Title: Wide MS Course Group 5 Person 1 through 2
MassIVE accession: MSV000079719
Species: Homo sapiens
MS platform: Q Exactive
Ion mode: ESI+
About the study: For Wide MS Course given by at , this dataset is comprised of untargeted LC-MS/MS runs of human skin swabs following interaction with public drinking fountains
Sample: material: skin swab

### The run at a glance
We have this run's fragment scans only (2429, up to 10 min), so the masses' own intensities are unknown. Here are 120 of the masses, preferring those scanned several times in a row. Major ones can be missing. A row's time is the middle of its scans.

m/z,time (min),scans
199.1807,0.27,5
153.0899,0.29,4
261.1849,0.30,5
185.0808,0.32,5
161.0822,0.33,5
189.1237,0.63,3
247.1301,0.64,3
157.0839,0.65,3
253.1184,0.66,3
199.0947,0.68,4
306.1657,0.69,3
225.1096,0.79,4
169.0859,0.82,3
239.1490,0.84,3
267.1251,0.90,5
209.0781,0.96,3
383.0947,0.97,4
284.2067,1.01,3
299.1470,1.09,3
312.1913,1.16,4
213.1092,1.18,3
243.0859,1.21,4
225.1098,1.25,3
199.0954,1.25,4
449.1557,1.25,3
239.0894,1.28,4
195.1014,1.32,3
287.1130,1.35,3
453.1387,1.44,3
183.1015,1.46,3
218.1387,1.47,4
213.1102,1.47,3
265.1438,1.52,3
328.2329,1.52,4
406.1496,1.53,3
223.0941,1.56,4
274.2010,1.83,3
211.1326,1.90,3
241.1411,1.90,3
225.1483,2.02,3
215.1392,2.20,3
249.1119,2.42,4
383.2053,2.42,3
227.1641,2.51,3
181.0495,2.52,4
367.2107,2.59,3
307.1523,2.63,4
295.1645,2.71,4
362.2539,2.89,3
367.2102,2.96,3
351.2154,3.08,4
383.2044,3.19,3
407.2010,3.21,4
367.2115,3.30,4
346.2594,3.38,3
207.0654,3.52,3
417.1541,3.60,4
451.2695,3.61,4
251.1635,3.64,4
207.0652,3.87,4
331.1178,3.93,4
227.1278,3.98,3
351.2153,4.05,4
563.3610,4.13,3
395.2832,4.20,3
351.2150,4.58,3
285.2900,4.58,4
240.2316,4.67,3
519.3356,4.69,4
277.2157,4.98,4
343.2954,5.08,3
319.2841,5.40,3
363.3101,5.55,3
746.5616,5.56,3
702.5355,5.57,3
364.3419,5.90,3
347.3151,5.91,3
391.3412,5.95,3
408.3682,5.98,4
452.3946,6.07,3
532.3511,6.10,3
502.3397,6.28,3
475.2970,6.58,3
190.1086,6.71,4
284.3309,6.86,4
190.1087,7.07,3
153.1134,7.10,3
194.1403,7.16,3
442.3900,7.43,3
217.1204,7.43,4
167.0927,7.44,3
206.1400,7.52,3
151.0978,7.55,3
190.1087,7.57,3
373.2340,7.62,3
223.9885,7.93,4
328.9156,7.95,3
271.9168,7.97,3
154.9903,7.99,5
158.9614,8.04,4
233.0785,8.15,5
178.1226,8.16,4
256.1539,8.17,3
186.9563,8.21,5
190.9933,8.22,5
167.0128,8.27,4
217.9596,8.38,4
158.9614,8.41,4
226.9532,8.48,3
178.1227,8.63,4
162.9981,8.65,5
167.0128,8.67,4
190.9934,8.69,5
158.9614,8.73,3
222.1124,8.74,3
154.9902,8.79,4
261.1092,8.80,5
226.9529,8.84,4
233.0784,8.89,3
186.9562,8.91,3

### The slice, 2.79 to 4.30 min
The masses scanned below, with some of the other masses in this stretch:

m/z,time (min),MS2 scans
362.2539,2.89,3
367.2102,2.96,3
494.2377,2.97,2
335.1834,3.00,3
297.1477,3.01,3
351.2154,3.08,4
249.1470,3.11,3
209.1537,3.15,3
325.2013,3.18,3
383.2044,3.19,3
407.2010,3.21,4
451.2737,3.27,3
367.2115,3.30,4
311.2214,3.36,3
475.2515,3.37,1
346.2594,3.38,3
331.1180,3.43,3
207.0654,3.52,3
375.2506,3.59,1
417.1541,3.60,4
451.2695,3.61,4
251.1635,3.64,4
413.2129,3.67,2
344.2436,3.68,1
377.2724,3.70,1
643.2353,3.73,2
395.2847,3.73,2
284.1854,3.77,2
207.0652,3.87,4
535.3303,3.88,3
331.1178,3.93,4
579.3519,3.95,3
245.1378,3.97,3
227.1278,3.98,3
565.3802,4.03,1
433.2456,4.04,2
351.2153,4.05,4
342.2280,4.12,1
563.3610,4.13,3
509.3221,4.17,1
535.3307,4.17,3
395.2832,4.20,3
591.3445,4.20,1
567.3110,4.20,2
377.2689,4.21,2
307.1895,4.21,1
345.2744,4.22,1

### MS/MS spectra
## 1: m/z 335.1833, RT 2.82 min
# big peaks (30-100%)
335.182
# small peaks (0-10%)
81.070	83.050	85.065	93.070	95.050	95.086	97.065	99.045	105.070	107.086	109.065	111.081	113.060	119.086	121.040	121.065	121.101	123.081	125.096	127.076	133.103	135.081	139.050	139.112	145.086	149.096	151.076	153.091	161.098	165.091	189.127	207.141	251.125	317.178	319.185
C17H28NaO5+; most likely C17H28O5 as [M+Na]+. No structure assigned. Another ion of the same compound would help confirm this. Confidence 0.72.
Peak assignments:
  81.070 C6H9+
  83.050 C5H7O+
  85.065 C5H9O+
  93.070 C7H9+
  95.050 C6H7O+
  95.086 C7H11+
  97.065 C6H9O+
  99.045 C5H7O2+
  105.070 C8H9+
  107.086 C8H11+
  109.065 C7H9O+
  111.081 C7H11O+
  113.060 C6H9O2+
  119.086 C9H11+
  121.065 C8H9O+
  121.101 C9H13+
  127.076 C7H11O2+
  135.081 C9H11O+
  139.112 C9H15O+ (C8H13NaO4 lost)
  145.086 C7H13O3+ (C10H15NaO2 lost)
  149.096 C10H13O+ (C7H15NaO4 lost)
  151.076 C9H11O2+ (C8H17NaO3 lost)
  153.091 C9H13O2+ (C8H15NaO3 lost)
  165.091 C10H13O2+ (C7H15NaO3 lost)
  189.127 C13H17O+
  251.125 C12H20NaO4+ (C5H8O lost)
  335.182 precursor

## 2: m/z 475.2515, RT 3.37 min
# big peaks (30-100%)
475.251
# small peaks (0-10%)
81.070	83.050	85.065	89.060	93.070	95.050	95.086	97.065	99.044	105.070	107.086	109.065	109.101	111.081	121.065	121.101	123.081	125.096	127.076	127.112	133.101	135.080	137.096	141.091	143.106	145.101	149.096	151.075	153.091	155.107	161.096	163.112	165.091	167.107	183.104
C21H40NaO10+; most likely C21H40O10 as [M+Na]+. No structure assigned. Another ion of the same compound would help confirm this. Confidence 0.89.
Peak assignments:
  81.070 C6H9+
  83.050 C5H7O+
  85.065 C5H9O+
  89.060 C4H9O2+
  93.070 C7H9+
  95.050 C6H7O+
  95.086 C7H11+
  97.065 C6H9O+
  99.044 C5H7O2+
  105.070 C8H9+
  107.086 C8H11+
  109.065 C7H9O+
  109.101 C8H13+
  111.081 C7H11O+
  121.065 C8H9O+
  121.101 C9H13+
  127.076 C7H11O2+
  127.112 C8H15O+
  133.101 C10H13+
  135.080 C9H11O+
  137.096 C9H13O+
  141.091 C8H13O2+
  143.106 C8H15O2+
  145.101 C11H13+
  149.096 C10H13O+
  151.075 C9H11O2+
  153.091 C9H13O2+
  155.107 C9H15O2+
  161.096 C11H13O+
  163.112 C11H15O+
  165.091 C10H13O2+
  167.107 C10H15O2+
  475.251 precursor

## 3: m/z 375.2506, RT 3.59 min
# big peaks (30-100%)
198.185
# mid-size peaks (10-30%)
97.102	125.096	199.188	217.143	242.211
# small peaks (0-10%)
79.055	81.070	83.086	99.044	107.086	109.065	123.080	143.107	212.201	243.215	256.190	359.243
Low-mass fragments fit 143.107 C8H15O2+, 107.086 C8H11+, 97.102 C7H13+.

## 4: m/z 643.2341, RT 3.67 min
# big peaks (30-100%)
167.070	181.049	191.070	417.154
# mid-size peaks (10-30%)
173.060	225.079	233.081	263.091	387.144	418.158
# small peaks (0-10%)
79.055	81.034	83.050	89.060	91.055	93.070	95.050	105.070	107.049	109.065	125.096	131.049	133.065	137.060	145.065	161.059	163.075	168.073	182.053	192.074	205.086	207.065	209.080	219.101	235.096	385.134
Low-mass fragments fit 107.049 C7H7O+, 95.050 C6H7O+, 89.060 C4H9O2+, 83.050 C5H7O+, 81.034 C5H5O+, 79.055 C6H7+.

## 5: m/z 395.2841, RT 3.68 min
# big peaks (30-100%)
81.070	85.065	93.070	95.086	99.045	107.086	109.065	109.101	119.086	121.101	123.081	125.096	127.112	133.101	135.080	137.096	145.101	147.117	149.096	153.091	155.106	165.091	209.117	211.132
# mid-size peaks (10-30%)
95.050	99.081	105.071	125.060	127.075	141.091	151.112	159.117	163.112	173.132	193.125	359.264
Mass differences fit 2 H2O to 359.264. Low-mass fragments fit 173.132 C13H17+, 163.112 C11H15O+, 159.117 C12H15+, 155.106 C9H15O2+, 151.112 C10H15O+, 149.096 C10H13O+, 147.117 C11H15+, 145.101 C11H13+, 141.091 C8H13O2+, 137.096 C9H13O+, 135.080 C9H11O+, 133.101 C10H13+, 127.112 C8H15O+, 127.075 C7H11O2+, 125.060 C7H9O2+, 121.101 C9H13+, 119.086 C9H11+, 109.101 C8H13+, 109.065 C7H9O+, 107.086 C8H11+, 99.081 C6H11O+, 99.045 C5H7O2+, 95.086 C7H11+, 95.050 C6H7O+, 93.070 C7H9+, 85.065 C5H9O+, 81.070 C6H9+.

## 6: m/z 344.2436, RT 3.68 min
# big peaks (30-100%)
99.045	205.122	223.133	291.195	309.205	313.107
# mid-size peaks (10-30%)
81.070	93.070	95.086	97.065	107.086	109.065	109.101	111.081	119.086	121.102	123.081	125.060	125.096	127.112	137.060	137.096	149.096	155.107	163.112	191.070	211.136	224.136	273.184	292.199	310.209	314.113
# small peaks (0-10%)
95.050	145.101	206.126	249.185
C18H34NO5+; most likely C18H30O5 as [M+NH4]+. No structure assigned. Confidence 0.91.
Peak assignments:
  81.070 C6H9+
  93.070 C7H9+
  95.050 C6H7O+
  95.086 C7H11+
  97.065 C6H9O+
  99.045 C5H7O2+
  107.086 C8H11+
  109.065 C7H9O+
  109.101 C8H13+
  111.081 C7H11O+
  119.086 C9H11+
  121.102 C9H13+
  125.060 C7H9O2+
  127.112 C8H15O+
  137.060 C8H9O2+
  137.096 C9H13O+
  145.101 C11H13+
  149.096 C10H13O+
  155.107 C9H15O2+ (C9H19NO3 lost)
  163.112 C11H15O+
  211.136 C15H17N+•
  249.185 C16H25O2+
  273.184 C18H25O2+
  291.195 C18H27O3+ (2 H2O + NH3 lost)
  309.205 C18H29O4+ (H2O + NH3 lost)

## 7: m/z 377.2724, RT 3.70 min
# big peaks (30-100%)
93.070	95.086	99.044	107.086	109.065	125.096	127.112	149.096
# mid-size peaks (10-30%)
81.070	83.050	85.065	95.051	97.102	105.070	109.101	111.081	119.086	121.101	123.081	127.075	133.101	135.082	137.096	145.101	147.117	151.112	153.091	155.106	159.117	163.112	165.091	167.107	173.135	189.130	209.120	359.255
Ranked ion formulas (unconfirmed): C20H41O4S+, score 0.77. If right, neutral C20H40O4S, [M+H]+. Assuming C20H41O4S+: assigned ions: 209.120 C9H21O3S+, 189.130 C10H21OS+, 167.107 C10H15O2+, 165.091 C10H13O2+, 163.112 C11H15O+, 159.117 C12H15+, 155.106 C9H15O2+, 153.091 C9H13O2+, 151.112 C10H15O+, 149.096 C10H13O+, 147.117 C11H15+, 145.101 C11H13+, 137.096 C9H13O+, 133.101 C10H13+, 127.112 C8H15O+, 127.075 C7H11O2+, 121.101 C9H13+, 119.086 C9H11+, 111.081 C7H11O+, 109.101 C8H13+, 109.065 C7H9O+, 107.086 C8H11+, 105.070 C8H9+, 99.044 C5H7O2+, 97.102 C7H13+, 95.086 C7H11+, 93.070 C7H9+, 85.065 C5H9O+, 83.050 C5H7O+, 81.070 C6H9+.

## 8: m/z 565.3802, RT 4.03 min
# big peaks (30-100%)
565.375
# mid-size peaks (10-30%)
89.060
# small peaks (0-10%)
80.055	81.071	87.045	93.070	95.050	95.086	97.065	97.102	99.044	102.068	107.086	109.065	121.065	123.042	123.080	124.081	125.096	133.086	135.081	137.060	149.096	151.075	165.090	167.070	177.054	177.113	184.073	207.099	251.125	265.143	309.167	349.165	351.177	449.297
Low-mass fragments fit 149.096 C10H13O+, 135.081 C9H11O+, 133.086 C6H13O3+, 121.065 C8H9O+, 109.065 C7H9O+, 107.086 C8H11+, 99.044 C5H7O2+, 97.102 C7H13+, 97.065 C6H9O+, 95.086 C7H11+, 95.050 C6H7O+, 93.070 C7H9+, 89.060 C4H9O2+, 87.045 C4H7O2+, 81.071 C6H9+. Possible markers: 133.086 (polyethylene glycol unit), 89.060 (polyethylene glycol unit).

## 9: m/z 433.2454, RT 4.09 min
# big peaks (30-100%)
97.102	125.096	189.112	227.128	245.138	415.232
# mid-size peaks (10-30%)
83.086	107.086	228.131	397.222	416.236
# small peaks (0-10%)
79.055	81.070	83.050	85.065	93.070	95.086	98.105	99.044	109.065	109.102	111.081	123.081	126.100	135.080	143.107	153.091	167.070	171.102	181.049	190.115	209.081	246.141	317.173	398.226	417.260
Reads as magnesium adduct ion (MgC18H39N3O5S+). Confidence 0.54.

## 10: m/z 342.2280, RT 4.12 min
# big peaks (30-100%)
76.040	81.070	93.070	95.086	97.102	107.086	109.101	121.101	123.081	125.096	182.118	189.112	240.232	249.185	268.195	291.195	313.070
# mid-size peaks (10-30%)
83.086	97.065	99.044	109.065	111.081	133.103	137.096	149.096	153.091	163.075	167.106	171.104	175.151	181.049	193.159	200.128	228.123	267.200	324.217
Tentative composition C18H32NO5+. Confidence 0.74.
Peak assignments:
  76.040 C2H6NO2+
  81.070 C6H9+
  83.086 C6H11+
  93.070 C7H9+
  95.086 C7H11+
  97.065 C6H9O+
  97.102 C7H13+
  99.044 C5H7O2+
  107.086 C8H11+
  109.065 C7H9O+
  109.101 C8H13+
  111.081 C7H11O+
  121.101 C9H13+
  137.096 C9H13O+
  149.096 C10H13O+ (C8H19NO4 lost)
  153.091 C9H13O2+ (C9H19NO3 lost)
  163.075 C10H11O2+
  167.106 C10H15O2+ (C8H17NO3 lost)
  171.104 C12H13N+•
  181.049 C9H9O4+
  182.118 C10H16NO2+ (C8H16O3 lost)
  189.112 C9H17O4+ (C9H15NO lost)
  193.159 C13H21O+ (C5H11NO4 lost)
  200.128 C10H18NO3+ (C8H14O2 lost)
  228.123 C11H18NO4+ (C7H14O lost)
  240.232 C15H30NO+ (C3H2O4 lost)
  249.185 C16H25O2+ (C2H7NO3 lost)
  324.217 C18H30NO4+ (H2O lost)

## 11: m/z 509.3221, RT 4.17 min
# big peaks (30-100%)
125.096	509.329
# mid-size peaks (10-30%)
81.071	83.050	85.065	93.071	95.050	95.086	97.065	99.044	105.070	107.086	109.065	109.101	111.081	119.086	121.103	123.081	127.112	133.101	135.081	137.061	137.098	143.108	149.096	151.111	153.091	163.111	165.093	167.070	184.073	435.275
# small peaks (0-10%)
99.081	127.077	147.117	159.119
Low-mass fragments fit 149.096 C10H13O+, 147.117 C11H15+, 135.081 C9H11O+, 133.101 C10H13+, 127.112 C8H15O+, 119.086 C9H11+, 111.081 C7H11O+, 109.101 C8H13+, 109.065 C7H9O+, 107.086 C8H11+, 105.070 C8H9+, 99.081 C6H11O+, 99.044 C5H7O2+, 97.065 C6H9O+, 95.086 C7H11+, 95.050 C6H7O+, 85.065 C5H9O+, 83.050 C5H7O+, 81.071 C6H9+.

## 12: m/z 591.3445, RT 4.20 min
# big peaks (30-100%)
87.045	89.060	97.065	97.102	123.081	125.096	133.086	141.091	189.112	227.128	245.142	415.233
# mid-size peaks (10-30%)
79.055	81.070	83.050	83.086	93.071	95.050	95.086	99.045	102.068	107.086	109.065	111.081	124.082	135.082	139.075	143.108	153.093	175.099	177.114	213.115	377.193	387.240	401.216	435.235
Low-mass fragments fit 141.091 C8H13O2+, 133.086 C6H13O3+, 111.081 C7H11O+, 109.065 C7H9O+, 107.086 C8H11+, 99.045 C5H7O2+, 97.102 C7H13+, 97.065 C6H9O+, 95.086 C7H11+, 95.050 C6H7O+, 89.060 C4H9O2+, 87.045 C4H7O2+, 83.086 C6H11+, 83.050 C5H7O+, 81.070 C6H9+, 79.055 C6H7+. Possible markers: 133.086 (polyethylene glycol unit), 89.060 (polyethylene glycol unit).

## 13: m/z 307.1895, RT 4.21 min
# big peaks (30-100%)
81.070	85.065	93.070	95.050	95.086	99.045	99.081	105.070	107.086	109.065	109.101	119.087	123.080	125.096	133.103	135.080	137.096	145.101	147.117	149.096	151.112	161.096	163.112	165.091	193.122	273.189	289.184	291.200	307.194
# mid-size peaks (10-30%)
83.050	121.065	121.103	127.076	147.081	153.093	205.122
Low-mass fragments fit 163.112 C11H15O+, 151.112 C10H15O+, 149.096 C10H13O+, 147.117 C11H15+, 145.101 C11H13+, 137.096 C9H13O+, 135.080 C9H11O+, 127.076 C7H11O2+, 121.065 C8H9O+, 109.101 C8H13+, 109.065 C7H9O+, 107.086 C8H11+, 105.070 C8H9+, 99.081 C6H11O+, 99.045 C5H7O2+, 95.086 C7H11+, 95.050 C6H7O+, 93.070 C7H9+, 85.065 C5H9O+, 83.050 C5H7O+, 81.070 C6H9+.

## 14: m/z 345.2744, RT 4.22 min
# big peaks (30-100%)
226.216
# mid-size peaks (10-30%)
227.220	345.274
Likely CCCCCCCCCCCC(=O)NCCN(CCO)CC(=O)O or a close isomer (C18H36N2O4, [M+H]+). Confidence 0.70. Likely class: Carboxylic acids and derivatives.
Peak assignments:
  226.216 C14H28NO+ (C4H9NO3 lost)
  345.274 precursor

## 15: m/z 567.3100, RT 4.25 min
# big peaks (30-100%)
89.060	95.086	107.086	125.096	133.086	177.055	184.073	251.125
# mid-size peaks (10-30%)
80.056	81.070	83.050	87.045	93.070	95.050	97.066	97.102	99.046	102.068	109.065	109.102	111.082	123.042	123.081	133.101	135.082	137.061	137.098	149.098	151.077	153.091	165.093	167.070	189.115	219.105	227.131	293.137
Low-mass fragments fit 133.101 C10H13+, 133.086 C6H13O3+, 109.102 C8H13+, 109.065 C7H9O+, 107.086 C8H11+, 97.102 C7H13+, 95.086 C7H11+, 95.050 C6H7O+, 93.070 C7H9+, 89.060 C4H9O2+, 87.045 C4H7O2+, 83.050 C5H7O+, 81.070 C6H9+. Possible markers: 133.086 (polyethylene glycol unit), 89.060 (polyethylene glycol unit).

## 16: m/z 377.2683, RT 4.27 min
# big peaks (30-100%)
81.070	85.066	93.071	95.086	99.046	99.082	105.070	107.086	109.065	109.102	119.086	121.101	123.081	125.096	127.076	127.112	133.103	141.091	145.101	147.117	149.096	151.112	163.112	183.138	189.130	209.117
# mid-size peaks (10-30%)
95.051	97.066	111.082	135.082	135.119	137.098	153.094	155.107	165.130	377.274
Formula only (level 4): ion C23H37O4+; adduct uncertain.
Peak assignments:
  81.070 C6H9+
  95.086 C7H11+
  105.070 C8H9+
  107.086 C8H11+
  109.065 C7H9O+
  109.102 C8H13+
  119.086 C9H11+
  121.101 C9H13+
  127.076 C7H11O2+
  127.112 C8H15O+
  141.091 C8H13O2+
  145.101 C11H13+
  147.117 C11H15+
  149.096 C10H13O+
  151.112 C10H15O+
  155.107 C9H15O2+
  163.112 C11H15O+
  183.138 C11H19O2+ (C12H18O2 lost)
  209.117 C12H17O3+ (C11H20O lost)

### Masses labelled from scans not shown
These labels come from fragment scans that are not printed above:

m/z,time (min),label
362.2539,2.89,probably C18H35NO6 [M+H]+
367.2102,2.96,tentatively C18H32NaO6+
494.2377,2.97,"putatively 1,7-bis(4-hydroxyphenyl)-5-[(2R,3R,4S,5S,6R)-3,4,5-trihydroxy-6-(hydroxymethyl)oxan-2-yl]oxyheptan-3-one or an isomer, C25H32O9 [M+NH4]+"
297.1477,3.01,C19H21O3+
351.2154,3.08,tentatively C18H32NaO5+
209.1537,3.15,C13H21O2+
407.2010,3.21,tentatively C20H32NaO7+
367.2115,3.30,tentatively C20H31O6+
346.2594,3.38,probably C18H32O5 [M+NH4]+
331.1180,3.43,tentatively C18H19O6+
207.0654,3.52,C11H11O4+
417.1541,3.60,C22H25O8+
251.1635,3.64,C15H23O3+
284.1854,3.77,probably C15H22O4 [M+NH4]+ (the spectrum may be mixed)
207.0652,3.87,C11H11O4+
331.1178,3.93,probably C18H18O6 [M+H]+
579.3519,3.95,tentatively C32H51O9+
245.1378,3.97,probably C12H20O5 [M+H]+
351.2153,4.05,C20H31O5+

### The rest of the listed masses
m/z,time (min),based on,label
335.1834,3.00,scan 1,probably C17H28O5 [M+Na]+
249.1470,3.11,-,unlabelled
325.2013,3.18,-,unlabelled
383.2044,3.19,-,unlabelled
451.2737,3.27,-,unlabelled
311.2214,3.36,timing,probably [M+H-H2O]+ of the molecule that gives 346.2594 (C18H32O5)
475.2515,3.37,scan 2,probably C21H40O10 [M+Na]+
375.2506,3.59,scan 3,unlabelled
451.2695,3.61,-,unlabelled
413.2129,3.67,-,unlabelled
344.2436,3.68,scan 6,probably C18H30O5 [M+NH4]+
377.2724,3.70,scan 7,unlabelled
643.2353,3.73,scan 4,unlabelled
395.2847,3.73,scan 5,unlabelled
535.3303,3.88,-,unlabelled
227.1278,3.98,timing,probably [M+H-H2O]+ of the molecule that gives 245.1378 (C12H20O5)
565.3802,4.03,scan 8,unlabelled
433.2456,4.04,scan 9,probably a magnesium adduct ion
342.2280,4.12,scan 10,tentatively C18H32NO5+
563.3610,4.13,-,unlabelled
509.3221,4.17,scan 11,unlabelled
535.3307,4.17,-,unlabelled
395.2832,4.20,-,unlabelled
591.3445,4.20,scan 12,unlabelled
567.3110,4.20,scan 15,unlabelled
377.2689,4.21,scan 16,C23H37O4+
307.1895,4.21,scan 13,unlabelled
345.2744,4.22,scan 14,"likely CCCCCCCCCCCC(=O)NCCN(CCO)CC(=O)O or an isomer, C18H36N2O4 [M+H]+, usually a lab contaminant"

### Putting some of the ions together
- At 3.38 min, 2 masses probably come from one molecule, C18H32O5: 346.2594 [M+NH4]+ and 311.2214 [M+H-H2O]+.
- At 3.97 min, 2 masses probably come from one molecule, C12H20O5: 245.1378 [M+H]+ and 227.1278 [M+H-H2O]+.